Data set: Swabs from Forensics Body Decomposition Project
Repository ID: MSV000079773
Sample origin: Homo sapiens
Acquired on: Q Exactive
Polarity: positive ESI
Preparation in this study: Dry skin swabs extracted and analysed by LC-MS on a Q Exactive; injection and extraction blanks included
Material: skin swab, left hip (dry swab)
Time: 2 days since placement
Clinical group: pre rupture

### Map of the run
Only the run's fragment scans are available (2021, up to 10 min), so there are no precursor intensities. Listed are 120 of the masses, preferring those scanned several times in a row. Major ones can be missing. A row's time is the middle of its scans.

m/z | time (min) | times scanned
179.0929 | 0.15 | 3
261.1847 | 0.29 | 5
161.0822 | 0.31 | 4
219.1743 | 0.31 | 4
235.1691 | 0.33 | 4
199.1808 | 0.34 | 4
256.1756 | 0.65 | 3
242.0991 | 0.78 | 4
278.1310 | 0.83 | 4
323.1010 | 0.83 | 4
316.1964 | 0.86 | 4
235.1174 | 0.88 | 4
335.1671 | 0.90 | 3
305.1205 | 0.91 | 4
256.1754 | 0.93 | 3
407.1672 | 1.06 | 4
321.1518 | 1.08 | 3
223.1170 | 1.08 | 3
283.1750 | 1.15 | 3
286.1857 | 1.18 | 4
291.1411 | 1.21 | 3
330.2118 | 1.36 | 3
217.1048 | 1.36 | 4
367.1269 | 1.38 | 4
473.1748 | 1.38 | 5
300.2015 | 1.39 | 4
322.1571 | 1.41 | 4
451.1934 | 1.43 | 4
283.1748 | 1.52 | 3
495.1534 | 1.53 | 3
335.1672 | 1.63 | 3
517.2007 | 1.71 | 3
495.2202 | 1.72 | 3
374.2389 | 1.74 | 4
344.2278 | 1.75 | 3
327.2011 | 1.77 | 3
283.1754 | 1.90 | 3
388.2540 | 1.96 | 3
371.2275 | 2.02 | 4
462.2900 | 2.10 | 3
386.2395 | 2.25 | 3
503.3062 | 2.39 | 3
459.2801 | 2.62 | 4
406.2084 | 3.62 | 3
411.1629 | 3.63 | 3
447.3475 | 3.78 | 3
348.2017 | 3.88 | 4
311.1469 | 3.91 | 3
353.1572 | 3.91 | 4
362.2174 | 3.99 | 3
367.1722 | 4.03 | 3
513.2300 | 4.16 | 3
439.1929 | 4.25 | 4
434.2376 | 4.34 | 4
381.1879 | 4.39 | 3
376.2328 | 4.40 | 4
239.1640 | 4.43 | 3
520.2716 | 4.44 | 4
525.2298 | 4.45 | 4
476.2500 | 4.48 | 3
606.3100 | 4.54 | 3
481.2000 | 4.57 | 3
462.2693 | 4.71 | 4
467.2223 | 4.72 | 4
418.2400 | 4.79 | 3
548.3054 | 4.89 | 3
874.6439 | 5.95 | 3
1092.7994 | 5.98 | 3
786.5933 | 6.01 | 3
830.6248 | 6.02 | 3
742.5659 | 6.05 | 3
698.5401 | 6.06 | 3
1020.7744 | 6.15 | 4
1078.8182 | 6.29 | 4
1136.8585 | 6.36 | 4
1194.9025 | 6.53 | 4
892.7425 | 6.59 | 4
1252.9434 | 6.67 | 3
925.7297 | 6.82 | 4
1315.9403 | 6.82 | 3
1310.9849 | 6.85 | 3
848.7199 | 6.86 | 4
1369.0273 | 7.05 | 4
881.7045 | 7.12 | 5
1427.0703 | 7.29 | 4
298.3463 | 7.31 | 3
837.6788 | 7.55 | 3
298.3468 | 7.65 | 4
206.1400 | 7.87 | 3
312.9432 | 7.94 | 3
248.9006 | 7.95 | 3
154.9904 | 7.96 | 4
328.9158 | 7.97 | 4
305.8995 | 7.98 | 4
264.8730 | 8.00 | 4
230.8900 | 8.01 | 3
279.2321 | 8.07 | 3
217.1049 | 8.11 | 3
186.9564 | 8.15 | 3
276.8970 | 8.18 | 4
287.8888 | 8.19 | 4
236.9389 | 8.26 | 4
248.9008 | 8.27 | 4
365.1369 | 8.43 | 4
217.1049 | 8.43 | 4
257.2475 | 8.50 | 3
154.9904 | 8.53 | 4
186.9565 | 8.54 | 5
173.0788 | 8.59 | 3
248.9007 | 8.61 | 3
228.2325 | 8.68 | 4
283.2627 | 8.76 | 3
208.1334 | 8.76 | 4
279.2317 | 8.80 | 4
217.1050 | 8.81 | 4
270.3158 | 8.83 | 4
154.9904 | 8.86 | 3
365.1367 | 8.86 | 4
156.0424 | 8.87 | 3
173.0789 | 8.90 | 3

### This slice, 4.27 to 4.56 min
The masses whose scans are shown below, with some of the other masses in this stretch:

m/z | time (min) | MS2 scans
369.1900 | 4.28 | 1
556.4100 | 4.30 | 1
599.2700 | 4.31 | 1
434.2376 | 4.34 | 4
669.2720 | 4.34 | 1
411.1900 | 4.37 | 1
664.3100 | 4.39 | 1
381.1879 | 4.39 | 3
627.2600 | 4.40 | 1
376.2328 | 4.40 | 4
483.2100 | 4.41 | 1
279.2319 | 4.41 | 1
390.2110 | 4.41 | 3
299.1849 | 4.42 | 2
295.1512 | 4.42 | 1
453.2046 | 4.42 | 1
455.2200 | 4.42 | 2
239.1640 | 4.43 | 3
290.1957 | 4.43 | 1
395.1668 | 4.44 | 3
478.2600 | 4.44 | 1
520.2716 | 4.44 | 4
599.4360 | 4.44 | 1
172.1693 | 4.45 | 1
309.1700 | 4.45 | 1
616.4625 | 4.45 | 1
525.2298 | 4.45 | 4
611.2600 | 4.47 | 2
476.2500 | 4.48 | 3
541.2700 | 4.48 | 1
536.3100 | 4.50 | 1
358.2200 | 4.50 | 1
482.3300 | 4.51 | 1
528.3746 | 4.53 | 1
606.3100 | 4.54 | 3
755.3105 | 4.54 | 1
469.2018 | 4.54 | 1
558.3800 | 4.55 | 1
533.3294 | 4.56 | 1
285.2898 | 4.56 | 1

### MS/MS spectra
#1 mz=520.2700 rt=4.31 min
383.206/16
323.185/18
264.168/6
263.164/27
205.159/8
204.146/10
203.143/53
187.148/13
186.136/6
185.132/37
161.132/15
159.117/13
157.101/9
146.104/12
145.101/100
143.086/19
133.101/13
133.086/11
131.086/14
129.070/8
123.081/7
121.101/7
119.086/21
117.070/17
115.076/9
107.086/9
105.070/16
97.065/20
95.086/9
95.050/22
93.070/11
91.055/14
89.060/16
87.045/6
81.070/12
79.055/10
Fragments with one fitting formula: 161.132 C12H17+, 159.117 C12H15+, 157.101 C12H13+, 145.101 C11H13+, 143.086 C11H11+, 131.086 C10H11+, 129.070 C10H9+, 121.101 C9H13+, 119.086 C9H11+, 117.070 C9H9+, 107.086 C8H11+, 105.070 C8H9+, 95.086 C7H11+, 93.070 C7H9+, 91.055 C7H7+, 89.060 C4H9O2+, 87.045 C4H7O2+, 81.070 C6H9+, 79.055 C6H7+. Possible markers: 89.060 (polyethylene glycol unit). No formula scored well. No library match.

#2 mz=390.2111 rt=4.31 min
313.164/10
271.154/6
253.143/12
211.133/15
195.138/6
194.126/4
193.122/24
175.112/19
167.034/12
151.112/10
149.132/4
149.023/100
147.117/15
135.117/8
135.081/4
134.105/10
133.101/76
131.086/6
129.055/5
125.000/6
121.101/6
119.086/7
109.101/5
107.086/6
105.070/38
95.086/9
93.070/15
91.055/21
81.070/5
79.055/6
Likely formula C18H28O8 ([M+NH4]+, ion C18H32NO8+). Confidence 0.84.
Peak assignments: 313.164 C16H25O6+ (C2H7NO2 lost) | 271.154 C14H23O5+ | 253.143 C14H21O4+ | 211.133 C12H19O3+ | 195.138 C12H19O2+ | 193.122 C12H17O2+ | 175.112 C12H15O+ | 167.034 C8H7O4+ | 151.112 C10H15O+ | 149.132 C11H17+ | 149.023 C8H5O3+ | 147.117 C11H15+ | 135.117 C10H15+ | 135.081 C9H11O+ | 131.086 C10H11+ | 129.055 C6H9O3+ | 121.101 C9H13+ | 119.086 C9H11+ | 109.101 C8H13+ | 107.086 C8H11+ | 105.070 C8H9+ | 95.086 C7H11+ | 93.070 C7H9+ | 91.055 C7H7+ | 81.070 C6H9+ | 79.055 C6H7+

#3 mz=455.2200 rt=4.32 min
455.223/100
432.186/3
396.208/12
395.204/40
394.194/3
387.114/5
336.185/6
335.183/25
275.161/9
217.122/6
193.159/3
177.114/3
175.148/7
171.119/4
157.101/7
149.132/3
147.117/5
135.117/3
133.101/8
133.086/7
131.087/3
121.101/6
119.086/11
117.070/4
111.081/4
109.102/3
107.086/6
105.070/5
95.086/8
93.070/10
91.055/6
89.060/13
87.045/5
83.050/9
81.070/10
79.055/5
Fragments with one fitting formula: 157.101 C12H13+, 149.132 C11H17+, 147.117 C11H15+, 135.117 C10H15+, 121.101 C9H13+, 119.086 C9H11+, 117.070 C9H9+, 109.102 C8H13+, 107.086 C8H11+, 105.070 C8H9+, 95.086 C7H11+, 93.070 C7H9+, 91.055 C7H7+, 89.060 C4H9O2+, 87.045 C4H7O2+, 81.070 C6H9+, 79.055 C6H7+. Possible markers: 91.055 (benzyl or tropylium), 89.060 (polyethylene glycol unit). No formula scored well. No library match.

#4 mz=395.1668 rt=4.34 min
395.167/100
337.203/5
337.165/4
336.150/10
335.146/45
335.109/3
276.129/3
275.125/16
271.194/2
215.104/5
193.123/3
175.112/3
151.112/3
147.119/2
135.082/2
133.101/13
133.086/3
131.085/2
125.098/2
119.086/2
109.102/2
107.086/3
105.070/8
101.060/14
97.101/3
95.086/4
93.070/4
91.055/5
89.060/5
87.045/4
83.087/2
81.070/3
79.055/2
Appears at about the same time as scan 2, and together they fit one molecule, C18H28O8, as [M+NH4]+ there and [M+Na]+ here. The ion is then C18H28NaO8+.
Peak assignments: 395.167 precursor | 335.146 C16H24NaO6+ (C2H4O2 lost) | 335.109 C15H20NaO7+ (C3H8O lost) | 275.125 C14H20NaO4+ | 215.104 C12H16NaO2+ | 193.123 C12H17O2+ | 175.112 C12H15O+ | 151.112 C10H15O+ | 131.085 C10H11+ | 119.086 C9H11+ | 109.102 C8H13+ | 107.086 C8H11+ | 105.070 C8H9+ | 101.060 C5H9O2+ | 97.101 C7H13+ | 95.086 C7H11+ | 93.070 C7H9+ | 91.055 C7H7+ | 89.060 C4H9O2+ | 87.045 C4H7O2+ | 83.087 C6H11+ | 81.070 C6H9+ | 79.055 C6H7+

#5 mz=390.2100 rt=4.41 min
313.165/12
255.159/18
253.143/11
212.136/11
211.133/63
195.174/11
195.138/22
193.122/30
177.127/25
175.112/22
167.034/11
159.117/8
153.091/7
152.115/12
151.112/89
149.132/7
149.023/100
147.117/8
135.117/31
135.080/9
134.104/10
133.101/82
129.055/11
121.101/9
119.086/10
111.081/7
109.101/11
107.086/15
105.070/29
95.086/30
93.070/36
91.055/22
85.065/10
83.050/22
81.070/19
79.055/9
Likely formula C18H28O8 ([M+NH4]+, ion C18H32NO8+). Confidence 0.96. Likely class: Carboxylic acids and derivatives.
Peak assignments: 313.165 C16H25O6+ (C2H7NO2 lost) | 255.159 C14H23O4+ | 253.143 C14H21O4+ | 211.133 C12H19O3+ | 195.174 C13H23O+ | 195.138 C12H19O2+ | 193.122 C12H17O2+ | 177.127 C12H17O+ | 175.112 C12H15O+ | 167.034 C8H7O4+ | 159.117 C12H15+ | 153.091 C9H13O2+ | 151.112 C10H15O+ | 149.132 C11H17+ | 149.023 C8H5O3+ | 147.117 C11H15+ | 135.117 C10H15+ | 135.080 C9H11O+ | 129.055 C6H9O3+ | 121.101 C9H13+ | 119.086 C9H11+ | 111.081 C7H11O+ | 109.101 C8H13+ | 107.086 C8H11+ | 105.070 C8H9+ | 95.086 C7H11+ | 93.070 C7H9+ | 91.055 C7H7+ | 85.065 C5H9O+ | 83.050 C5H7O+ | 81.070 C6H9+ | 79.055 C6H7+

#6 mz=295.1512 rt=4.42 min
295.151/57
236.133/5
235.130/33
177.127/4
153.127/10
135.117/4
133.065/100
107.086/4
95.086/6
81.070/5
Likely formula C14H24O5 ([M+Na]+, ion C14H24NaO5+). Another ion of the same compound would help confirm this. Confidence 0.91.
Peak assignments: 295.151 precursor | 235.130 C12H20NaO3+ (C2H4O2 lost) | 177.127 C12H17O+ | 153.127 C10H17O+ | 135.117 C10H15+ | 133.065 C9H9O+ | 107.086 C8H11+ | 95.086 C7H11+ | 81.070 C6H9+

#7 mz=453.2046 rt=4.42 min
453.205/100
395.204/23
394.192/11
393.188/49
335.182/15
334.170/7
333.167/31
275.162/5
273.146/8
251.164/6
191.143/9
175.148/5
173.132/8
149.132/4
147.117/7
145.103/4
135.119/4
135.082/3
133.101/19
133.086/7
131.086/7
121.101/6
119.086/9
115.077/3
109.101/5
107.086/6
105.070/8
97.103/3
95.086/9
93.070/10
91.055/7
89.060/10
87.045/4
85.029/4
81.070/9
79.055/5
Fragments with one fitting formula: 173.132 C13H17+, 149.132 C11H17+, 147.117 C11H15+, 131.086 C10H11+, 121.101 C9H13+, 119.086 C9H11+, 109.101 C8H13+, 107.086 C8H11+, 105.070 C8H9+, 97.103 C7H13+, 95.086 C7H11+, 93.070 C7H9+, 91.055 C7H7+, 89.060 C4H9O2+, 87.045 C4H7O2+, 85.029 C4H5O2+, 81.070 C6H9+, 79.055 C6H7+. Possible markers: 89.060 (polyethylene glycol unit). No formula scored well. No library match.

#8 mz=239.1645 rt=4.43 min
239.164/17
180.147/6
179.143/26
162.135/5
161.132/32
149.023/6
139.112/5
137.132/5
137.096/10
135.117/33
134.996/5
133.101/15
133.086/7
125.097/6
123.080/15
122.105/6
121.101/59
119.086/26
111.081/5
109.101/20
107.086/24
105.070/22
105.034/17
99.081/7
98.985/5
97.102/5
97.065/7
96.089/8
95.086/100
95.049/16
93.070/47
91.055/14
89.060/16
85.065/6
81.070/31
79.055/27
Ion formula C14H23O3+; adduct and structure open. Confidence 0.99.
Peak assignments: 239.164 precursor | 179.143 C12H19O+ (C2H4O2 lost) | 161.132 C12H17+ (C2H6O3 lost) | 139.112 C9H15O+ | 137.132 C10H17+ | 137.096 C9H13O+ | 135.117 C10H15+ | 125.097 C8H13O+ | 123.080 C8H11O+ | 121.101 C9H13+ | 119.086 C9H11+ | 111.081 C7H11O+ | 109.101 C8H13+ | 107.086 C8H11+ | 105.070 C8H9+ | 105.034 C7H5O+ | 99.081 C6H11O+ | 97.102 C7H13+ | 97.065 C6H9O+ | 95.086 C7H11+ | 95.049 C6H7O+ | 93.070 C7H9+ | 91.055 C7H7+ | 85.065 C5H9O+ | 81.070 C6H9+ | 79.055 C6H7+

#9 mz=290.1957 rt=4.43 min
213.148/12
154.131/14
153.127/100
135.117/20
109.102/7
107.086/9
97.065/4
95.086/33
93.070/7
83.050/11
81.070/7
Appears at about the same time as scan 6, and the two masses fit one molecule, C14H24O5, as [M+Na]+ there and [M+NH4]+ here. So this ion is probably C14H28NO5+.
Peak assignments: 213.148 C12H21O3+ (C2H7NO2 lost) | 153.127 C10H17O+ | 135.117 C10H15+ | 109.102 C8H13+ | 107.086 C8H11+ | 97.065 C6H9O+ | 95.086 C7H11+ | 93.070 C7H9+ | 83.050 C5H7O+ | 81.070 C6H9+

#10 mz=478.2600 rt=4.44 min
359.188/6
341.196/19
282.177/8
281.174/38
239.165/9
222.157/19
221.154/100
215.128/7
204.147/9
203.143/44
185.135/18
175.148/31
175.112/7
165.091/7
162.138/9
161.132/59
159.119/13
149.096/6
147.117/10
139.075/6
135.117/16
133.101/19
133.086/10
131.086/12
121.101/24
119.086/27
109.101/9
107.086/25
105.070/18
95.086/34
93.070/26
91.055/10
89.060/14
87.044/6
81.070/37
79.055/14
Fragments with one fitting formula: 161.132 C12H17+, 147.117 C11H15+, 135.117 C10H15+, 131.086 C10H11+, 121.101 C9H13+, 119.086 C9H11+, 109.101 C8H13+, 107.086 C8H11+, 105.070 C8H9+, 95.086 C7H11+, 93.070 C7H9+, 91.055 C7H7+, 89.060 C4H9O2+, 87.044 C4H7O2+, 81.070 C6H9+, 79.055 C6H7+. No formula scored well. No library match.

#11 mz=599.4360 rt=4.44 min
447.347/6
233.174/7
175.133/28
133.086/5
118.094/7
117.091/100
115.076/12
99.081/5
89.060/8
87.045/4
Tentatively PPG (10), CC(O)COC(C)COC(C)COC(C)COC(C)COC(C)COC(C)COC(C)COC(C)COC(C)CO or a related isomer (C30H62O11, [M+H]+). Confidence 0.57.
Chance of each structure for C30H62O11 [M+H]+: PPG (10), CC(O)COC(C)COC(C)COC(C)COC(C)COC(C)COC(C)COC(C)COC(C)COC(C)CO (0.28) | something else (0.72)
Peak assignments: 233.174 C12H25O4+ | 175.133 C9H19O3+ | 117.091 C6H13O2+ | 115.076 C6H11O2+ | 99.081 C6H11O+ | 89.060 C4H9O2+ | 87.045 C4H7O2+

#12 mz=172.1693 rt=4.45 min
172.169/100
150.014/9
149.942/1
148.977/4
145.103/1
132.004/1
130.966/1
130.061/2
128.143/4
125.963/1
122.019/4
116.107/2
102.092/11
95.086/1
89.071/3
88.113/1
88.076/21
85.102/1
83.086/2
Likely formula C10H21NO ([M+H]+, ion C10H22NO+). This scan alone may not settle the call. Confidence 0.81.
Chance of each structure for C10H21NO [M+H]+: Decanamide, CCCCCCCCCC(N)=O (0.13) | N,7-dimethyloctanamide, CNC(=O)CCCCCC(C)C (0.04) | something else (0.83)
Peak assignments: 172.169 precursor | 128.143 C8H18N+ (C2H4O lost) | 116.107 C6H14NO+ (C4H8 lost) | 102.092 C5H12NO+ (C5H10 lost) | 95.086 C7H11+ | 88.113 C5H14N+ (C5H8O lost) | 88.076 C4H10NO+ (C6H12 lost) | 85.102 C6H13+ (C4H9NO lost) | 83.086 C6H11+ (C4H11NO lost)

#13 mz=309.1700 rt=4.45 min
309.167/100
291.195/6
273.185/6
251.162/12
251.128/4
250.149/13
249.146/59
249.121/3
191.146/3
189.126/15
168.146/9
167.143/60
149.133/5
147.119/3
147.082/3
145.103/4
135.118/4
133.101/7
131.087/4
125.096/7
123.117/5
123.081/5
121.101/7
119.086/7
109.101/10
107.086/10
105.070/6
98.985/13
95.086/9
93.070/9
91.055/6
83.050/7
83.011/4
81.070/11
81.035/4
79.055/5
Fragments with one fitting formula: 149.133 C11H17+, 135.118 C10H15+, 123.117 C9H15+, 121.101 C9H13+, 119.086 C9H11+, 109.101 C8H13+, 107.086 C8H11+, 105.070 C8H9+, 95.086 C7H11+, 93.070 C7H9+, 91.055 C7H7+, 81.070 C6H9+, 81.035 C5H5O+, 79.055 C6H7+. No formula scored well. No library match.

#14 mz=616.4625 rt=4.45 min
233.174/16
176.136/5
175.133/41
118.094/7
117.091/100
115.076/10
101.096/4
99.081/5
Comes out with scan 11, and the two masses fit one molecule, C30H62O11, as [M+H]+ there and [M+NH4]+ here. [M+NH4]+ of C30H62O11: PPG (10), CC(O)COC(C)COC(C)COC(C)COC(C)COC(C)COC(C)COC(C)COC(C)COC(C)CO, or an isomer much like it. Confidence 0.95. Likely class: Organooxygen compounds.
Chance of each structure for C30H62O11 [M+NH4]+: PPG (10), CC(O)COC(C)COC(C)COC(C)COC(C)COC(C)COC(C)COC(C)COC(C)COC(C)CO (0.48) | CC(O)COC(C)COC(C)COC(C)COC(C)COCC(C)OCC(C)OCC(C)OCC(C)OCC(C)O (0.10) | something else (0.42)
Peak assignments: 233.174 C12H25O4+ | 175.133 C9H19O3+ | 117.091 C6H13O2+ | 115.076 C6H11O2+ | 101.096 C6H13O+ | 99.081 C6H11O+

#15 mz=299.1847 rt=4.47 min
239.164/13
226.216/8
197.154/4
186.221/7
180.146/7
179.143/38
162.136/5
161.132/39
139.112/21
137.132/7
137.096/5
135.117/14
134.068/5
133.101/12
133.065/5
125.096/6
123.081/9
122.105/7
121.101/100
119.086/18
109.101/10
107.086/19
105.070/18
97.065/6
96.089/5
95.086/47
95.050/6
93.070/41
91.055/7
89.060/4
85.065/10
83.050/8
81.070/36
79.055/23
Likely formula C16H26O5 ([M+H]+, ion C16H27O5+). Confidence 0.73.
Peak assignments: 239.164 C14H23O3+ (C2H4O2 lost) | 197.154 C12H21O2+ | 179.143 C12H19O+ | 161.132 C12H17+ | 139.112 C9H15O+ | 137.132 C10H17+ | 137.096 C9H13O+ | 135.117 C10H15+ | 133.065 C9H9O+ | 125.096 C8H13O+ | 123.081 C8H11O+ | 121.101 C9H13+ | 119.086 C9H11+ | 109.101 C8H13+ | 107.086 C8H11+ | 105.070 C8H9+ | 97.065 C6H9O+ | 95.086 C7H11+ | 95.050 C6H7O+ | 93.070 C7H9+ | 91.055 C7H7+ | 89.060 C4H9O2+ | 85.065 C5H9O+ | 83.050 C5H7O+ | 81.070 C6H9+ | 79.055 C6H7+

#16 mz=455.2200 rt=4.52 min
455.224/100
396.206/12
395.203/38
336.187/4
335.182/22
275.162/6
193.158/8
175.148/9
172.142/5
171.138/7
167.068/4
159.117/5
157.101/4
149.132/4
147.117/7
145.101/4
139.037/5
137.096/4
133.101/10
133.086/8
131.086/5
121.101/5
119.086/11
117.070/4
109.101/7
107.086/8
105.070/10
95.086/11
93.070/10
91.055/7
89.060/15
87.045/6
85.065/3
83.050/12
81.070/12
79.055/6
Fragments with one fitting formula: 159.117 C12H15+, 157.101 C12H13+, 149.132 C11H17+, 147.117 C11H15+, 145.101 C11H13+, 131.086 C10H11+, 121.101 C9H13+, 119.086 C9H11+, 117.070 C9H9+, 109.101 C8H13+, 107.086 C8H11+, 105.070 C8H9+, 95.086 C7H11+, 93.070 C7H9+, 91.055 C7H7+, 89.060 C4H9O2+, 87.045 C4H7O2+, 81.070 C6H9+, 79.055 C6H7+. Possible markers: 91.055 (benzyl or tropylium), 89.060 (polyethylene glycol unit). No formula scored well. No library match.

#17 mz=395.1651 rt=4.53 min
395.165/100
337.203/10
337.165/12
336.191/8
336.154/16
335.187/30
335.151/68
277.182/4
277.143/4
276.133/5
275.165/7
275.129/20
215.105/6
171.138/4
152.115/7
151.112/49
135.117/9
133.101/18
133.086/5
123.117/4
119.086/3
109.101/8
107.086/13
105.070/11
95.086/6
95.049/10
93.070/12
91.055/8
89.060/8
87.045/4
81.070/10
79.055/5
This mass peaks at the same time as that of scan 2, and the two masses fit one molecule, C18H28O8, as [M+NH4]+ there and [M+Na]+ here. From this scan alone: Fragments with one fitting formula: 135.117 C10H15+, 123.117 C9H15+, 109.101 C8H13+, 107.086 C8H11+, 105.070 C8H9+, 95.086 C7H11+, 93.070 C7H9+, 91.055 C7H7+, 89.060 C4H9O2+, 87.045 C4H7O2+, 81.070 C6H9+, 79.055 C6H7+. No formula scored well. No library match.

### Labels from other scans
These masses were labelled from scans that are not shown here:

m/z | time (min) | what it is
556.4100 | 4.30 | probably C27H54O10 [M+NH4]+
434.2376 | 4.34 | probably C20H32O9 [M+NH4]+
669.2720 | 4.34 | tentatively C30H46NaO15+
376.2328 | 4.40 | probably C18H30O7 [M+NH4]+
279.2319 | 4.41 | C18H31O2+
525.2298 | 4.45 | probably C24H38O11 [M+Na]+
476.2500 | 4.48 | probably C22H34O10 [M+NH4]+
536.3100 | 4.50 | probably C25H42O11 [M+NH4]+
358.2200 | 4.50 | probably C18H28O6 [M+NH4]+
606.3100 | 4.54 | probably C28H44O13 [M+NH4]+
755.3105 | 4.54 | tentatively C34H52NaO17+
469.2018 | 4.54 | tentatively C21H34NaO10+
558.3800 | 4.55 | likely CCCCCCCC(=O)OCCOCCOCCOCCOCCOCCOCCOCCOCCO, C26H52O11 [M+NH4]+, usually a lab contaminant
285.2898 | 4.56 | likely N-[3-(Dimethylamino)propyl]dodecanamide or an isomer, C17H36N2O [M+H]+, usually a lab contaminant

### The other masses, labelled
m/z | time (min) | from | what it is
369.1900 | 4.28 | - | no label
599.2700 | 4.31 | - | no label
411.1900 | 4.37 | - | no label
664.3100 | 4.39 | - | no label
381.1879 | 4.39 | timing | probably [M+Na]+ of the molecule that gives 376.2328 (C18H30O7)
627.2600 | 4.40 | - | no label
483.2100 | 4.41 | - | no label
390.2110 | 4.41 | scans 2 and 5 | probably C18H28O8 [M+NH4]+
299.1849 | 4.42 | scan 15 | probably C16H26O5 [M+H]+
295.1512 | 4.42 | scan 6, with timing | probably [M+Na]+ of the molecule that gives 290.1957 (C14H24O5)
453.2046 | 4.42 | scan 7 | no label
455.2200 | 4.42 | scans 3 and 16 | no label
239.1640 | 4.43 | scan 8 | C14H23O3+
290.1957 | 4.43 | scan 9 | probably C14H24O5 [M+NH4]+
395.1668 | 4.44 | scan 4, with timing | probably [M+Na]+ of the molecule that gives 390.2110 (C18H28O8)
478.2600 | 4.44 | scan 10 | no label
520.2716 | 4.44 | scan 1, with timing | probably [M+NH4]+ of the molecule that gives 525.2298 (C24H38O11)
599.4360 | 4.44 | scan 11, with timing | probably [M+H]+ of the molecule that gives 616.4625 (PPG (10) or an isomer), usually a lab contaminant
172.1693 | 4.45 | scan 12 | probably C10H21NO [M+H]+
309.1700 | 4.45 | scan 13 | no label
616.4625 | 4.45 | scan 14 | PPG (10) or an isomer, C30H62O11 [M+NH4]+, usually a lab contaminant
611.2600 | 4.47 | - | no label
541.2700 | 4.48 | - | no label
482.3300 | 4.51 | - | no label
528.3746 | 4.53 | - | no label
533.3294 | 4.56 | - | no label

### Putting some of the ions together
- At 4.40 min, 2 masses probably come from one molecule, C18H30O7: 376.2328 [M+NH4]+ and 381.1879 [M+Na]+.
- At 4.41 min, 2 masses probably come from one molecule, C18H28O8: 390.2110 [M+NH4]+ and 395.1668 [M+Na]+.
- At 4.43 min, 2 masses probably come from one molecule, C14H24O5: 290.1957 [M+NH4]+ and 295.1512 [M+Na]+.
- At 4.45 min, 2 masses probably come from one molecule, PPG (10) or an isomer (C30H62O11), usually a lab contaminant: 616.4625 [M+NH4]+ and 599.4360 [M+H]+.
- At 4.45 min, 2 masses probably come from one molecule, C24H38O11: 525.2298 [M+Na]+ and 520.2716 [M+NH4]+.